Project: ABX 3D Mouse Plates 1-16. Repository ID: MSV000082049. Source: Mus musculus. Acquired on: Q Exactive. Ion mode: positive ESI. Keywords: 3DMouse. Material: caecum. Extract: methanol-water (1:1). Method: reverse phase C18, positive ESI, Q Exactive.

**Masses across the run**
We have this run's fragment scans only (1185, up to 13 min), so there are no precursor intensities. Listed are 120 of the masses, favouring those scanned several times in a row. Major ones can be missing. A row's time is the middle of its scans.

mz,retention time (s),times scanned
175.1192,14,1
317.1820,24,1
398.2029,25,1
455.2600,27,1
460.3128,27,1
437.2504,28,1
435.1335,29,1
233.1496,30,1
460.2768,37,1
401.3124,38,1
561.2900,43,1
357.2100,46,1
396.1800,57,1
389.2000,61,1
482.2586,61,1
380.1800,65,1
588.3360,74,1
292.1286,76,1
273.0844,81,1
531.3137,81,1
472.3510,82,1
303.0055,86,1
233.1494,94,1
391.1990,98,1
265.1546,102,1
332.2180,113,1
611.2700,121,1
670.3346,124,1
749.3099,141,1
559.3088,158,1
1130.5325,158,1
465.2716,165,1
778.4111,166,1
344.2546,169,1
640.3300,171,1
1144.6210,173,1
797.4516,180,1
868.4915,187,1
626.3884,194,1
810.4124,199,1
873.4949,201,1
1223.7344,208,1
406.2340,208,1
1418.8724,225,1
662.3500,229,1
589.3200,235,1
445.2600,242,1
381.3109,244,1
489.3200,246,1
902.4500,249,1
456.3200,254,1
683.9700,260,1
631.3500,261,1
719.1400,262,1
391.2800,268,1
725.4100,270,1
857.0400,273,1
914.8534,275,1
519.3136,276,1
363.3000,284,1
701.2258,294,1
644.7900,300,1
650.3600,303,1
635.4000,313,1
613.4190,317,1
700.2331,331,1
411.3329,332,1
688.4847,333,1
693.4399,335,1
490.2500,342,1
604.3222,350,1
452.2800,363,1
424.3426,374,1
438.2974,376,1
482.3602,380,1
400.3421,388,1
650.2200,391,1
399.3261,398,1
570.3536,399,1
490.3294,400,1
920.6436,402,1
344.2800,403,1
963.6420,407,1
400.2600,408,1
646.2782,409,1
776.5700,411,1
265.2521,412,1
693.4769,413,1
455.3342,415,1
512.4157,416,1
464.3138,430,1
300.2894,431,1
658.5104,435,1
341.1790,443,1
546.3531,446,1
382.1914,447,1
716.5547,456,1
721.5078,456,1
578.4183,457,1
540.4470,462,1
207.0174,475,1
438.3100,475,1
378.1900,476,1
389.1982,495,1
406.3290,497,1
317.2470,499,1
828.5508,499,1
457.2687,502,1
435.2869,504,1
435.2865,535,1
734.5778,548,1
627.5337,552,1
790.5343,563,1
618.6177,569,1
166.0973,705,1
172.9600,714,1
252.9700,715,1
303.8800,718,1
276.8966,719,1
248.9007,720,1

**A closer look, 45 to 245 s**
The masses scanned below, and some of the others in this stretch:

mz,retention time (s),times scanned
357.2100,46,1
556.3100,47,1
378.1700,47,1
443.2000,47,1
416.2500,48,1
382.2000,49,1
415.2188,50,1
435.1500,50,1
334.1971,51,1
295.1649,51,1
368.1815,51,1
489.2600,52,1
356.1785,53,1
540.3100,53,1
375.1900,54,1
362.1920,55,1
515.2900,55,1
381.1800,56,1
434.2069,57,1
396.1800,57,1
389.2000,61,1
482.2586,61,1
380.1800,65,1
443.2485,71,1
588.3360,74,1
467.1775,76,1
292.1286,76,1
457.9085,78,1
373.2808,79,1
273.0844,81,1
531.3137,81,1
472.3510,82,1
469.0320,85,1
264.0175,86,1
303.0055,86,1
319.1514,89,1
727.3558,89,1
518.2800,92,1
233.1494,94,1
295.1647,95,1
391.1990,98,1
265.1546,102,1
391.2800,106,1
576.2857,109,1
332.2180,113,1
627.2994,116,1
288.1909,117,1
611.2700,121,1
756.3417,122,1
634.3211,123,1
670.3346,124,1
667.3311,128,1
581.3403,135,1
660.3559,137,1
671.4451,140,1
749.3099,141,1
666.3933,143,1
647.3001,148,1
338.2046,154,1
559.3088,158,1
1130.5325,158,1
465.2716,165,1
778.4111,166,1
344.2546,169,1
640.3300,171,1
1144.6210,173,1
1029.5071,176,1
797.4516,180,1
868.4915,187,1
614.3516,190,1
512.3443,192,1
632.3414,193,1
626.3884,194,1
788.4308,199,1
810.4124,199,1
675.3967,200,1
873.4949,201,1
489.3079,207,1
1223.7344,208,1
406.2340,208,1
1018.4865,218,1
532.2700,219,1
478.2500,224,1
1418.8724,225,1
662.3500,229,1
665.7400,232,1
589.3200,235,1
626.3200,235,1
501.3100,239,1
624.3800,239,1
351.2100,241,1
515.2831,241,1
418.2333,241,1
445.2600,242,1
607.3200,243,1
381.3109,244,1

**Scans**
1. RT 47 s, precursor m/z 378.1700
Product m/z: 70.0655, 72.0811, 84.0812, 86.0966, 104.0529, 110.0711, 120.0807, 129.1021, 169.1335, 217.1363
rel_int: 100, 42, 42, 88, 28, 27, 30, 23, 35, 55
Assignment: Best ion formula, uncertain: C15H28N3O6S+.
Peak assignments:
m/z 217.1363 C10H21N2OS+ (loss of C5H7NO5)
m/z 169.1335 C9H17N2O+
m/z 129.1021 C6H13N2O+
m/z 120.0807 C8H10N+
m/z 110.0711 C5H8N3+
m/z 104.0529 C4H10NS+
m/z 86.0966 C5H12N+
m/z 84.0812 C5H10N+
m/z 72.0811 C4H10N+
m/z 70.0655 C4H8N+

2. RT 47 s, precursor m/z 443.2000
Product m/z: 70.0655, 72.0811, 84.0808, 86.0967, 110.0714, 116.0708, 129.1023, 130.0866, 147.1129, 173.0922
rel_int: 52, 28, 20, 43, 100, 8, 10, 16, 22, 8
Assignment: Low-mass fragments fit 173.0922 C7H13N2O3+, 147.1129 C6H15N2O2+, 130.0866 C6H12NO2+, 129.1023 C6H13N2O+, 116.0708 C5H10NO2+, 110.0714 C5H8N3+, 86.0967 C5H12N+, 84.0808 C5H10N+, 72.0811 C4H10N+, 70.0655 C4H8N+. Often a marker: 110.0714 (histidine immonium), 86.0967 (leucine or isoleucine immonium), 84.0808 (lysine or pipecolate immonium); isomers are possible. Formula candidates: C19H28N6NaO5+, score 0.48. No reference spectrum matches.

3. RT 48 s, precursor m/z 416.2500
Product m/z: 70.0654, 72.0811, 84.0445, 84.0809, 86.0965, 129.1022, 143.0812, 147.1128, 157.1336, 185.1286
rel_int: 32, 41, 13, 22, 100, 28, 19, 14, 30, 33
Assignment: Best ion formula, uncertain: C18H34N5O6+.
Peak assignments:
m/z 185.1286 C9H17N2O2+
m/z 157.1336 C8H17N2O+
m/z 147.1128 C6H15N2O2+
m/z 143.0812 C6H11N2O2+
m/z 129.1022 C6H13N2O+
m/z 86.0965 C5H12N+
m/z 84.0809 C5H10N+
m/z 84.0445 C4H6NO+
m/z 72.0811 C4H10N+
m/z 70.0654 C4H8N+

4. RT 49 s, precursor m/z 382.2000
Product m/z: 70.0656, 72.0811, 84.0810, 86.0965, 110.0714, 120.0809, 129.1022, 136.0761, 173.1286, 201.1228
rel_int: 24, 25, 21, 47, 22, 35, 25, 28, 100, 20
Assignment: Low-mass fragments fit 173.1286 C8H17N2O2+, 136.0761 C8H10NO+, 129.1022 C6H13N2O+, 120.0809 C8H10N+, 110.0714 C5H8N3+, 86.0965 C5H12N+, 84.0810 C5H10N+, 72.0811 C4H10N+, 70.0656 C4H8N+. Often a marker: 136.0761 (tyrosine immonium), 120.0809 (phenylalanine immonium), 110.0714 (histidine immonium); isomers are possible. Formula: undetermined. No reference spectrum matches.

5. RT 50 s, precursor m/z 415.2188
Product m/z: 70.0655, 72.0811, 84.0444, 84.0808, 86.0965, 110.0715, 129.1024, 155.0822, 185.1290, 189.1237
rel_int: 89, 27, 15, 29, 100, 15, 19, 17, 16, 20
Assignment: Best ion formula, uncertain: C18H31N4O7+.
Peak assignments:
m/z 189.1237 C8H17N2O3+
m/z 185.1290 C9H17N2O2+
m/z 155.0822 C7H11N2O2+
m/z 129.1024 C6H13N2O+
m/z 110.0715 C5H8N3+
m/z 86.0965 C5H12N+
m/z 84.0808 C5H10N+
m/z 84.0444 C4H6NO+
m/z 72.0811 C4H10N+
m/z 70.0655 C4H8N+

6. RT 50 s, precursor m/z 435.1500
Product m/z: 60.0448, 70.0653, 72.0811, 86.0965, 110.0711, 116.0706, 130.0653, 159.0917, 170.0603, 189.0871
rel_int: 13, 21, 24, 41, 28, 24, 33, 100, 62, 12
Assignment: [M+H]+ of C19H22N4O8; probably NC(Cc1c[nH]c2ccccc12)C(=O)NC(CC(=O)O)C(=O)NC(CC(=O)O)C(=O)O or a near isomer. Likely class: Polypeptides.
Peak assignments:
m/z 189.0871 C7H13N2O4+
m/z 170.0603 C11H8NO+
m/z 159.0917 C10H11N2+
m/z 130.0653 C9H8N+
m/z 116.0706 C5H10NO2+
m/z 110.0711 C5H8N3+
m/z 86.0965 C5H12N+
m/z 72.0811 C4H10N+
m/z 70.0653 C4H8N+
m/z 60.0448 C2H6NO+

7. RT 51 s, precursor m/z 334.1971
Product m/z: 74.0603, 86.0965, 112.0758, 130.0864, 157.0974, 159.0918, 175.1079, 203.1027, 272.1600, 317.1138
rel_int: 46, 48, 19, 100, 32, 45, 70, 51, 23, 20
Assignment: [M+H]+ of C14H27N3O6; a weak lead is Thr-Thr-Leu, CC(C)CC(NC(=O)C(NC(=O)C(N)C(C)O)C(C)O)C(=O)O or something close to it. Likely class: Polypeptides.
Peak assignments:
m/z 272.1600 C12H22N3O4+ (loss of C2H6O2)
m/z 203.1027 C8H15N2O4+ (loss of C6H13NO2)
m/z 175.1079 C7H15N2O3+ (loss of C7H13NO3)
m/z 159.0918 C10H11N2+
m/z 157.0974 C7H13N2O2+ (loss of C7H15NO4)
m/z 130.0864 C6H12NO2+
m/z 112.0758 C6H10NO+
m/z 86.0965 C5H12N+
m/z 74.0603 C3H8NO+
Structure candidates for C14H27N3O6 [M+H]+, most likely first:
Thr-Thr-Leu, CC(C)CC(NC(=O)C(NC(=O)C(N)C(C)O)C(C)O)C(=O)O 0.15
Thr-Thr-Ile, CCC(C)C(NC(=O)C(NC(=O)C(N)C(C)O)C(C)O)C(=O)O 0.11
none of these 0.74

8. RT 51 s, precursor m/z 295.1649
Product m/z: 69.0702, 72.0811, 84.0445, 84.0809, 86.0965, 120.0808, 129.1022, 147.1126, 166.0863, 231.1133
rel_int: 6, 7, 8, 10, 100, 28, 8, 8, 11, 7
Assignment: Likely formula C15H22N2O4 ([M+H]+, ion C15H23N2O4+). Likely class: Carboxylic acids and derivatives.
Peak assignments:
m/z 231.1133 C13H15N2O2+
m/z 166.0863 C9H12NO2+ (loss of C6H11NO2)
m/z 147.1126 C6H15N2O2+ (loss of C9H8O2)
m/z 129.1022 C6H13N2O+ (loss of C9H10O3)
m/z 120.0808 C8H10N+ (loss of C7H13NO4)
m/z 86.0965 C5H12N+
m/z 84.0809 C5H10N+
m/z 84.0445 C4H6NO+
m/z 72.0811 C4H10N+
m/z 69.0702 C5H9+
Structure candidates for C15H22N2O4 [M+H]+, most likely first:
Ile-Tyr, CCC(C)C(N)C(=O)NC(Cc1ccc(O)cc1)C(=O)O 0.27
H-Leu-Tyr-OH, CC(C)CC(N)C(=O)NC(Cc1ccc(O)cc1)C(=O)O 0.11
none of these 0.62

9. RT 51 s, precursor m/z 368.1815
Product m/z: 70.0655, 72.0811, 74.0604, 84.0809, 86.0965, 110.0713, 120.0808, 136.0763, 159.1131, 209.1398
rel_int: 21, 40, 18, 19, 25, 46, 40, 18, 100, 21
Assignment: [M+H]+ of C17H25N3O6; a weak lead is Ser-Val-Tyr, CC(C)C(NC(=O)C(N)CO)C(=O)NC(Cc1ccc(O)cc1)C(=O)O or something close to it. This scan alone may not settle the call.
Peak assignments:
m/z 159.1131 C7H15N2O2+
m/z 136.0763 C8H10NO+
m/z 120.0808 C8H10N+
m/z 110.0713 C5H8N3+
m/z 86.0965 C5H12N+
m/z 84.0809 C5H10N+
m/z 74.0604 C3H8NO+
m/z 72.0811 C4H10N+
m/z 70.0655 C4H8N+
Structure candidates for C17H25N3O6 [M+H]+, most likely first:
Ser-Val-Tyr, CC(C)C(NC(=O)C(N)CO)C(=O)NC(Cc1ccc(O)cc1)C(=O)O 0.23
Val-Ser-Tyr, CC(C)C(N)C(=O)NC(CO)C(=O)NC(Cc1ccc(O)cc1)C(=O)O 0.04
none of these 0.73

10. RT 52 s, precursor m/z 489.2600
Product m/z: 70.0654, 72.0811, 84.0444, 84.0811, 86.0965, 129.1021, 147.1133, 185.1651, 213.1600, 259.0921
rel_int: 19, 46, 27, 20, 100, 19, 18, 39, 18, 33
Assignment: Low-mass fragments fit 147.1133 C6H15N2O2+, 86.0965 C5H12N+, 84.0811 C5H10N+, 84.0444 C4H6NO+, 72.0811 C4H10N+, 70.0654 C4H8N+. Often a marker: 86.0965 (leucine or isoleucine immonium), 84.0811 (lysine or pipecolate immonium), 84.0444 (glutamate or glutamine fragment); isomers are possible. Formula candidates: C26H37N2O7+, score 0.26. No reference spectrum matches.

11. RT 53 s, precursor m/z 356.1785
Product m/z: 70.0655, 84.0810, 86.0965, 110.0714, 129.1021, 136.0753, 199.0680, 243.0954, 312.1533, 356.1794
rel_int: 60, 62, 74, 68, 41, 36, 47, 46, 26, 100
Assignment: Elutes with scan 7, and the two masses fit one molecule, C14H27N3O6, as [M+H]+ there and [M+Na]+ here. The ion is then C14H27N3NaO6+.
Peak assignments:
m/z 356.1794 C14H27N3NaO6+ (precursor)
m/z 312.1533 C12H23N3NaO5+ (loss of C2H4O)
m/z 243.0954 C8H16N2NaO5+ (loss of C6H11NO)
m/z 136.0753 C8H10NO+
m/z 129.1021 C6H13N2O+
m/z 110.0714 C5H8N3+
m/z 86.0965 C5H12N+
m/z 84.0810 C5H10N+
m/z 70.0655 C4H8N+

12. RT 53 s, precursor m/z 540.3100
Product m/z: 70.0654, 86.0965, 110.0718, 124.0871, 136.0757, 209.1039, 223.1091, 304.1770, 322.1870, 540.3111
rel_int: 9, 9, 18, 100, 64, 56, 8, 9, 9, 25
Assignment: Low-mass fragments fit 136.0757 C8H10NO+, 124.0871 C6H10N3+, 86.0965 C5H12N+, 70.0654 C4H8N+. Often a marker: 136.0757 (tyrosine immonium); isomers are possible. Formula: undetermined. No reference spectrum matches.

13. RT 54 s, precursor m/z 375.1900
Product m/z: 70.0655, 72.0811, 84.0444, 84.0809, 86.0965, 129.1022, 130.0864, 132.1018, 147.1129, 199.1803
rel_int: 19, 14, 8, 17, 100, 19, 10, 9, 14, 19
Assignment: Low-mass fragments fit 147.1129 C6H15N2O2+, 130.0864 C6H12NO2+, 129.1022 C6H13N2O+, 86.0965 C5H12N+, 84.0809 C5H10N+, 84.0444 C4H6NO+, 72.0811 C4H10N+, 70.0655 C4H8N+. Often a marker: 86.0965 (leucine or isoleucine immonium), 84.0809 (lysine or pipecolate immonium), 70.0655 (proline immonium); isomers are possible. Formula candidates: C20H27N2O5+, score 0.09. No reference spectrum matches.

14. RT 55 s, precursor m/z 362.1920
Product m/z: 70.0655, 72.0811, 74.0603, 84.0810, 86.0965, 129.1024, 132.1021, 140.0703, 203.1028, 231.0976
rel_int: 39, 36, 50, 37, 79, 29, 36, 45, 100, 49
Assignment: Likely formula C15H27N3O7 ([M+H]+, ion C15H28N3O7+). Likely class: Polypeptides.
Peak assignments:
m/z 231.0976 C9H15N2O5+ (loss of C6H13NO2)
m/z 203.1028 C8H15N2O4+ (loss of C7H13NO3)
m/z 140.0703 C7H10NO2+
m/z 132.1021 C6H14NO2+
m/z 129.1024 C6H13N2O+
m/z 86.0965 C5H12N+
m/z 84.0810 C5H10N+
m/z 74.0603 C3H8NO+
m/z 72.0811 C4H10N+
m/z 70.0655 C4H8N+
Structure candidates for C15H27N3O7 [M+H]+, most likely first:
Thr-Glu-Leu, CC(C)CC(NC(=O)C(CCC(=O)O)NC(=O)C(N)C(C)O)C(=O)O 0.25
Thr-Glu-Ile, CCC(C)C(NC(=O)C(CCC(=O)O)NC(=O)C(N)C(C)O)C(=O)O 0.09
none of these 0.66

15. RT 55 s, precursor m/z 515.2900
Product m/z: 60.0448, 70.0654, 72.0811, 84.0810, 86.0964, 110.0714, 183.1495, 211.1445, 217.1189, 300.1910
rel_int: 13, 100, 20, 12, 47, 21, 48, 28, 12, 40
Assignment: Best ion formula, uncertain: C23H40N5O8+. What was isolated is the M+1 isotope of that ion.

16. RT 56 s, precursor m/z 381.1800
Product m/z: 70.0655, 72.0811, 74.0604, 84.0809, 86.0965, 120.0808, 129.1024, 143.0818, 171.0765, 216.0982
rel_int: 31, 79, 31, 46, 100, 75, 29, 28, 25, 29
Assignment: Low-mass fragments fit 171.0765 C7H11N2O3+, 143.0818 C6H11N2O2+, 129.1024 C6H13N2O+, 120.0808 C8H10N+, 86.0965 C5H12N+, 84.0809 C5H10N+, 74.0604 C3H8NO+, 72.0811 C4H10N+, 70.0655 C4H8N+. Often a marker: 120.0808 (phenylalanine immonium), 86.0965 (leucine or isoleucine immonium), 84.0809 (lysine or pipecolate immonium); isomers are possible. Formula candidates: C22H25N2O4+, score 0.40; C14H29N4O6S+, score 0.18. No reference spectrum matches.

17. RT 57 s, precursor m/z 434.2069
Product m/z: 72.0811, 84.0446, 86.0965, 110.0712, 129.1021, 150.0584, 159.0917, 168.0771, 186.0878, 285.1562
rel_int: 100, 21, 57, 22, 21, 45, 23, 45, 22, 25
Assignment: Likely formula C17H31N5O6S ([M+H]+, ion C17H32N5O6S+). This scan alone may not settle the call.
Peak assignments:
m/z 285.1562 C12H21N4O4+ (loss of C5H11NO2S)
m/z 186.0878 C7H12N3O3+
m/z 168.0771 C7H10N3O2+
m/z 159.0917 C10H11N2+
m/z 150.0584 C5H12NO2S+
m/z 129.1021 C6H13N2O+
m/z 110.0712 C5H8N3+
m/z 86.0965 C5H12N+
m/z 84.0446 C4H6NO+
m/z 72.0811 C4H10N+
Structure candidates for C17H31N5O6S [M+H]+, most likely first:
CSCCC(NC(=O)C(CC(N)=O)NC(=O)CNC(=O)C(N)CC(C)C)C(=O)O (in silico) 0.07
CCC(C)C(N)C(=O)NCC(=O)NC(CC(N)=O)C(=O)NC(CCSC)C(=O)O (in silico) 0.03
none of these 0.90

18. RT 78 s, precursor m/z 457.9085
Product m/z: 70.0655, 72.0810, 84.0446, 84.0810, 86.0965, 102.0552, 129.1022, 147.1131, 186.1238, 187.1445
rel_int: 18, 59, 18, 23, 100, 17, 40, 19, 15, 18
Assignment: Low-mass fragments fit 147.1131 C6H15N2O2+, 129.1022 C6H13N2O+, 102.0552 C4H8NO2+, 86.0965 C5H12N+, 84.0810 C5H10N+, 84.0446 C4H6NO+, 72.0810 C4H10N+, 70.0655 C4H8N+. Often a marker: 86.0965 (leucine or isoleucine immonium), 84.0810 (lysine or pipecolate immonium), 84.0446 (glutamate or glutamine fragment); isomers are possible. Formula: undetermined. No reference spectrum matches.

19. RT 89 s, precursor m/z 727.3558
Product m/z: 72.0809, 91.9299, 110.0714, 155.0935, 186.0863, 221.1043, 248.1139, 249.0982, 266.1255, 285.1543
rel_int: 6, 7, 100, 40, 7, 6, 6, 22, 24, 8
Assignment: Likely formula C30H50N10O9S ([M+H]+, ion C30H51N10O9S+).
Peak assignments:
m/z 266.1255 C11H16N5O3+
m/z 155.0935 C6H11N4O+
m/z 110.0714 C5H8N3+
m/z 72.0809 C4H10N+

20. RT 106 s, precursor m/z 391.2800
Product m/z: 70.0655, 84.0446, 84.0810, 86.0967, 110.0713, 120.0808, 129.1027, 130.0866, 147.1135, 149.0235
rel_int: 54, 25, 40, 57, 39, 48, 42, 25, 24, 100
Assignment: Low-mass fragments fit 130.0866 C6H12NO2+, 129.1027 C6H13N2O+, 120.0808 C8H10N+, 110.0713 C5H8N3+, 86.0967 C5H12N+, 84.0810 C5H10N+, 84.0446 C4H6NO+, 70.0655 C4H8N+. Often a marker: 120.0808 (phenylalanine immonium), 110.0713 (histidine immonium), 86.0967 (leucine or isoleucine immonium); isomers are possible. Formula: undetermined. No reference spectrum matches.

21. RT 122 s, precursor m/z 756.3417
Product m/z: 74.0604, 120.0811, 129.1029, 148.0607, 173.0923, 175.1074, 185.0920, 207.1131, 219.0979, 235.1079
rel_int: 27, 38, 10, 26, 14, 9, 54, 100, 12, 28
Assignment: Low-mass fragments fit 173.0923 C7H13N2O3+, 148.0607 C5H10NO4+, 129.1029 C6H13N2O+, 120.0811 C8H10N+, 74.0604 C3H8NO+. Often a marker: 120.0811 (phenylalanine immonium); isomers are possible. Formula: undetermined. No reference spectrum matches.

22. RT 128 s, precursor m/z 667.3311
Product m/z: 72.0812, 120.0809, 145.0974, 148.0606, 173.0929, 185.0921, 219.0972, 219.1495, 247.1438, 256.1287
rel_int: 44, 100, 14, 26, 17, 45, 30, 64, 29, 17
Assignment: Likely formula C30H46N6O11 ([M+H]+, ion C30H47N6O11+).
Peak assignments:
m/z 256.1287 C11H18N3O4+
m/z 247.1438 C14H19N2O2+
m/z 219.1495 C13H19N2O+
m/z 219.0972 C8H15N2O5+
m/z 185.0921 C8H13N2O3+
m/z 173.0929 C7H13N2O3+
m/z 148.0606 C5H10NO4+
m/z 145.0974 C6H13N2O2+
m/z 120.0809 C8H10N+
m/z 72.0812 C4H10N+
Structure candidates for C30H46N6O11 [M+H]+, most likely first:
CC(NC(=O)C(NC(=O)C(NC(=O)C(NC(=O)C(N)Cc1ccccc1)C(C)C)C(C)O)C(C)O)C(=O)NC(CCC(=O)O)C(=O)O (in silico) 0.17
none of these 0.83

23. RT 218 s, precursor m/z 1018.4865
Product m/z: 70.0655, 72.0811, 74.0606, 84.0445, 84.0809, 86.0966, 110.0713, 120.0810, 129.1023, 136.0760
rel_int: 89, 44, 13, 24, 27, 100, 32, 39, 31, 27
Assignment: Low-mass fragments fit 136.0760 C8H10NO+, 129.1023 C6H13N2O+, 120.0810 C8H10N+, 110.0713 C5H8N3+, 86.0966 C5H12N+, 84.0809 C5H10N+, 84.0445 C4H6NO+, 74.0606 C3H8NO+, 72.0811 C4H10N+, 70.0655 C4H8N+. Often a marker: 136.0760 (tyrosine immonium), 120.0810 (phenylalanine immonium), 110.0713 (histidine immonium); isomers are possible. Formula: undetermined. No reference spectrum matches.

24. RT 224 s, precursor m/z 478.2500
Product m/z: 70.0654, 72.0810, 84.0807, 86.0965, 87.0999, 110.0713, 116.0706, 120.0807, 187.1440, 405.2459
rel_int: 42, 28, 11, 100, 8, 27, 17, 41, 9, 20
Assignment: Low-mass fragments fit 120.0807 C8H10N+, 116.0706 C5H10NO2+, 110.0713 C5H8N3+, 86.0965 C5H12N+, 84.0807 C5H10N+, 72.0810 C4H10N+, 70.0654 C4H8N+. Often a marker: 120.0807 (phenylalanine immonium), 110.0713 (histidine immonium), 70.0654 (proline immonium); isomers are possible. Formula candidates: C19H36N5O9+, score 0.09. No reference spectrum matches.

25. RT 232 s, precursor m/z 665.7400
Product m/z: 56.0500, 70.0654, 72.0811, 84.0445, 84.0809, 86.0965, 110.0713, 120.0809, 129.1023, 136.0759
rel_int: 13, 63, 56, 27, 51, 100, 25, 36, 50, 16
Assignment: Low-mass fragments fit 136.0759 C8H10NO+, 129.1023 C6H13N2O+, 120.0809 C8H10N+, 110.0713 C5H8N3+, 86.0965 C5H12N+, 84.0809 C5H10N+, 84.0445 C4H6NO+, 72.0811 C4H10N+, 70.0654 C4H8N+, 56.0500 C3H6N+. Often a marker: 136.0759 (tyrosine immonium), 120.0809 (phenylalanine immonium), 110.0713 (histidine immonium); isomers are possible. Formula: undetermined. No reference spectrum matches.

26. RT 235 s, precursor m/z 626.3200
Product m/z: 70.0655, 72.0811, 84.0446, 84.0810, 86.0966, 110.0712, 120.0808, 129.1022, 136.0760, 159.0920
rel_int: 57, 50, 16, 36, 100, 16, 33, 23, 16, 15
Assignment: Best ion formula, uncertain: C32H44N5O8+. This ion alone may not settle the call.
Peak assignments:
m/z 159.0920 C10H11N2+
m/z 136.0760 C8H10NO+
m/z 129.1022 C6H13N2O+
m/z 120.0808 C8H10N+
m/z 110.0712 C5H8N3+
m/z 86.0966 C5H12N+
m/z 84.0810 C5H10N+
m/z 84.0446 C4H6NO+
m/z 72.0811 C4H10N+
m/z 70.0655 C4H8N+

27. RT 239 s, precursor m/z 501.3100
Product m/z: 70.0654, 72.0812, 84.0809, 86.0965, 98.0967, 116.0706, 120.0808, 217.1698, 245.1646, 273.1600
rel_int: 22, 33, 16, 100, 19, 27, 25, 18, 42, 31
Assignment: Low-mass fragments fit 120.0808 C8H10N+, 116.0706 C5H10NO2+, 98.0967 C6H12N+, 86.0965 C5H12N+, 84.0809 C5H10N+, 72.0812 C4H10N+, 70.0654 C4H8N+. Often a marker: 120.0808 (phenylalanine immonium), 86.0965 (leucine or isoleucine immonium), 84.0809 (lysine or pipecolate immonium); isomers are possible. Formula candidates: C32H41N2O3+, score 0.14. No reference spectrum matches.

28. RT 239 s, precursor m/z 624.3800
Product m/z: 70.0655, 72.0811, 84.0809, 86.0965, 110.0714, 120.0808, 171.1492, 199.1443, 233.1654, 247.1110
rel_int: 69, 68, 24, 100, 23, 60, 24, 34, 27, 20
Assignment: Low-mass fragments fit 171.1492 C9H19N2O+, 120.0808 C8H10N+, 110.0714 C5H8N3+, 86.0965 C5H12N+, 84.0809 C5H10N+, 72.0811 C4H10N+, 70.0655 C4H8N+. Often a marker: 120.0808 (phenylalanine immonium), 110.0714 (histidine immonium), 86.0965 (leucine or isoleucine immonium); isomers are possible. Formula candidates: C39H50N3O4+, score 0.08. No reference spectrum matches.

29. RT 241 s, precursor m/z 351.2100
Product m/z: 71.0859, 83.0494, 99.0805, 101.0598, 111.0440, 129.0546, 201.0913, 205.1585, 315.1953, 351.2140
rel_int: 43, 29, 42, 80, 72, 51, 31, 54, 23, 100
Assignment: Low-mass fragments fit 129.0546 C6H9O3+, 111.0440 C6H7O2+, 101.0598 C5H9O2+, 99.0805 C6H11O+, 83.0494 C5H7O+, 71.0859 C5H11+. Formula candidates: C19H31N2O2S+, score 0.39. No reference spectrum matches.

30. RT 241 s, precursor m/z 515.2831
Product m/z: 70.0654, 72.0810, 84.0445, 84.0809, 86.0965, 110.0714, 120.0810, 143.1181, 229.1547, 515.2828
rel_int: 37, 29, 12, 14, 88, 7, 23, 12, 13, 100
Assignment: Best ion formula, uncertain: C25H40N4NaO6+. This ion alone may not settle the call.
Peak assignments:
m/z 515.2828 C25H40N4NaO6+ (precursor)
m/z 229.1547 C11H21N2O3+
m/z 143.1181 C7H15N2O+
m/z 120.0810 C8H10N+
m/z 110.0714 C5H8N3+
m/z 86.0965 C5H12N+
m/z 84.0809 C5H10N+
m/z 84.0445 C4H6NO+
m/z 72.0810 C4H10N+
m/z 70.0654 C4H8N+

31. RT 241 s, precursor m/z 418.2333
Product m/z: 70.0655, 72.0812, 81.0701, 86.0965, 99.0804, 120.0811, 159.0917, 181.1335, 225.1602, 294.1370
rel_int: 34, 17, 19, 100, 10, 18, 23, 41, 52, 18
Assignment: Formula candidates: C22H32N3O5+, score 0.61. Top candidate: [M+H]+ of C22H31N3O5. Assuming C22H32N3O5+: assigned product ions: 225.1602 C12H21N2O2+, 181.1335 C10H17N2O+, 159.0917 C10H11N2+, 120.0811 C8H10N+, 99.0804 C6H11O+, 86.0965 C5H12N+, 81.0701 C6H9+, 72.0812 C4H10N+, 70.0655 C4H8N+. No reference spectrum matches.

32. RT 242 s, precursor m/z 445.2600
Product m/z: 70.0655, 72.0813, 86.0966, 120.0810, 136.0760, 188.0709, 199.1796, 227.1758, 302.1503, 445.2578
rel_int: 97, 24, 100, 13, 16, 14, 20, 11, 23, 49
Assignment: Low-mass fragments fit 136.0760 C8H10NO+, 120.0810 C8H10N+, 86.0966 C5H12N+, 72.0813 C4H10N+, 70.0655 C4H8N+. Often a marker: 136.0760 (tyrosine immonium), 86.0966 (leucine or isoleucine immonium), 70.0655 (proline immonium); isomers are possible. Formula: undetermined. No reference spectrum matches.

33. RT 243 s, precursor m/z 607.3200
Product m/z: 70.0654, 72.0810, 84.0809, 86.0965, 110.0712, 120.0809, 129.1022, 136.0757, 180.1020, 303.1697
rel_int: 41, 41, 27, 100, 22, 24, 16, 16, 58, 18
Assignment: Low-mass fragments fit 136.0757 C8H10NO+, 129.1022 C6H13N2O+, 120.0809 C8H10N+, 110.0712 C5H8N3+, 86.0965 C5H12N+, 84.0809 C5H10N+, 72.0810 C4H10N+, 70.0654 C4H8N+. Often a marker: 136.0757 (tyrosine immonium), 120.0809 (phenylalanine immonium), 110.0712 (histidine immonium); isomers are possible. Formula: undetermined. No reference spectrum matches.

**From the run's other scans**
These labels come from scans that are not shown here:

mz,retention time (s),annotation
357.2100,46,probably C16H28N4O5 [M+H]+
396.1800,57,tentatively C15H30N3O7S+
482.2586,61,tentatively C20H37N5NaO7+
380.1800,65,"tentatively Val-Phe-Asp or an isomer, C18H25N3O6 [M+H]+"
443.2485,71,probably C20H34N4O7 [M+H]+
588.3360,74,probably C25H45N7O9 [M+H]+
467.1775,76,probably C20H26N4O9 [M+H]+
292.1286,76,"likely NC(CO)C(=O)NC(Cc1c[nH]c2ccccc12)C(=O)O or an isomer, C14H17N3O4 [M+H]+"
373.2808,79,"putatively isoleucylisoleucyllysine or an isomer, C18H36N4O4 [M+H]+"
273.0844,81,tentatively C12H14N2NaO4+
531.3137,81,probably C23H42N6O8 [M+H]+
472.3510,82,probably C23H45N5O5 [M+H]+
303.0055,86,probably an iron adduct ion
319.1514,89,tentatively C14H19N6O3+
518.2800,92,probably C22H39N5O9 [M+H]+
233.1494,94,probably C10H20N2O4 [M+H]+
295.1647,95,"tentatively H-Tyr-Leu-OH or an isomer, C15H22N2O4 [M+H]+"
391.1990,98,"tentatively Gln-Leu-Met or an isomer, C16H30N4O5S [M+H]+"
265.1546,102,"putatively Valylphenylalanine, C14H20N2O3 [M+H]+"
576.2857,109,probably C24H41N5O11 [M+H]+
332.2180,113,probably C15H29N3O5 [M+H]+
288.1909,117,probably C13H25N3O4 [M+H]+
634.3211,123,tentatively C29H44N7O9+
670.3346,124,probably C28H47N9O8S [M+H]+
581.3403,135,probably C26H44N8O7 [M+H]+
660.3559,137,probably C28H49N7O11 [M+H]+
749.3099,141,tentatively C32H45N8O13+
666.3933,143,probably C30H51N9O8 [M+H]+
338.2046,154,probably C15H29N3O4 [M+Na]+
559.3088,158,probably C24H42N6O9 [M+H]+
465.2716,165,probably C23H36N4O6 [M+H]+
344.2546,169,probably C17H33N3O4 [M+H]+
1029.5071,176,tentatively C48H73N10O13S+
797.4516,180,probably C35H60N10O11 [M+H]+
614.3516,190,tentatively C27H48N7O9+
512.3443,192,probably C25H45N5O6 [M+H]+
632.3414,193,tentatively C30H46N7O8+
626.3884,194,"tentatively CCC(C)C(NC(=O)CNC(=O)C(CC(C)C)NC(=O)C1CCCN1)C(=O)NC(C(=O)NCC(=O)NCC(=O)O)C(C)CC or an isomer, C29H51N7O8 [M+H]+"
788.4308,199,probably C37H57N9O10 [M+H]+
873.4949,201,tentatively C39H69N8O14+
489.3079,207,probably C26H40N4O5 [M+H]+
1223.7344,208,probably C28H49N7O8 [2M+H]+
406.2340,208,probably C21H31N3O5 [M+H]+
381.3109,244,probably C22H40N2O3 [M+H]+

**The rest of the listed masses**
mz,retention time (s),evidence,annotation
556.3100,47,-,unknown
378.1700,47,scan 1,tentatively C15H28N3O6S+
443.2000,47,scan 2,unknown
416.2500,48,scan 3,tentatively C18H34N5O6+
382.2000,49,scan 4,unknown
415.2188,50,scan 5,tentatively C18H31N4O7+
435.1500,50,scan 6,"likely NC(Cc1c[nH]c2ccccc12)C(=O)NC(CC(=O)O)C(=O)NC(CC(=O)O)C(=O)O or an isomer, C19H22N4O8 [M+H]+"
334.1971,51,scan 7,"tentatively Thr-Thr-Leu or an isomer, C14H27N3O6 [M+H]+"
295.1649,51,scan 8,probably C15H22N2O4 [M+H]+
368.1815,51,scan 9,"tentatively Ser-Val-Tyr or an isomer, C17H25N3O6 [M+H]+"
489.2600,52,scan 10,unknown
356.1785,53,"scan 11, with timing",probably [M+Na]+ of the molecule that gives 334.1971 (tentatively Thr-Thr-Leu or an isomer)
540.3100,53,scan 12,unknown
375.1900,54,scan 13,unknown
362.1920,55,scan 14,probably C15H27N3O7 [M+H]+
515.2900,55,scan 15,perhaps an isotope peak of C23H40N5O8+
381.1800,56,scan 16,unknown
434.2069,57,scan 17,probably C17H31N5O6S [M+H]+
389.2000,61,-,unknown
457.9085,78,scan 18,unknown
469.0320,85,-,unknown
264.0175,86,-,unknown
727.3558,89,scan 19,probably C30H50N10O9S [M+H]+
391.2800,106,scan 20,unknown
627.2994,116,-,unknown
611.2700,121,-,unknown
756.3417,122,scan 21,unknown
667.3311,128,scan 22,probably C30H46N6O11 [M+H]+
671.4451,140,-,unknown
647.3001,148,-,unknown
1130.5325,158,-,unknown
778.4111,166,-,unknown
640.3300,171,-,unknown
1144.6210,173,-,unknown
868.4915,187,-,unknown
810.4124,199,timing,probably [M+Na]+ of the molecule that gives 788.4308 (C37H57N9O10)
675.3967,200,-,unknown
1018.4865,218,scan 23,unknown
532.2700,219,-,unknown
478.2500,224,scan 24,unknown
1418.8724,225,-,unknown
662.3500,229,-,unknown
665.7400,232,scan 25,unknown
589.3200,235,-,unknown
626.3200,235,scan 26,tentatively C32H44N5O8+
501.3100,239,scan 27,unknown
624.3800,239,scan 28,unknown
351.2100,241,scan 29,unknown
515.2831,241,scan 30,tentatively C25H40N4NaO6+
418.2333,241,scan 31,unknown
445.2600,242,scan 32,unknown
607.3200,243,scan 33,unknown

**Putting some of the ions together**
- At 51 s, 2 masses probably come from one molecule, tentatively Thr-Thr-Leu or an isomer (C14H27N3O6): 334.1971 [M+H]+ and 356.1785 [M+Na]+.
- At 199 s, 2 masses probably come from one molecule, C37H57N9O10: 788.4308 [M+H]+ and 810.4124 [M+Na]+.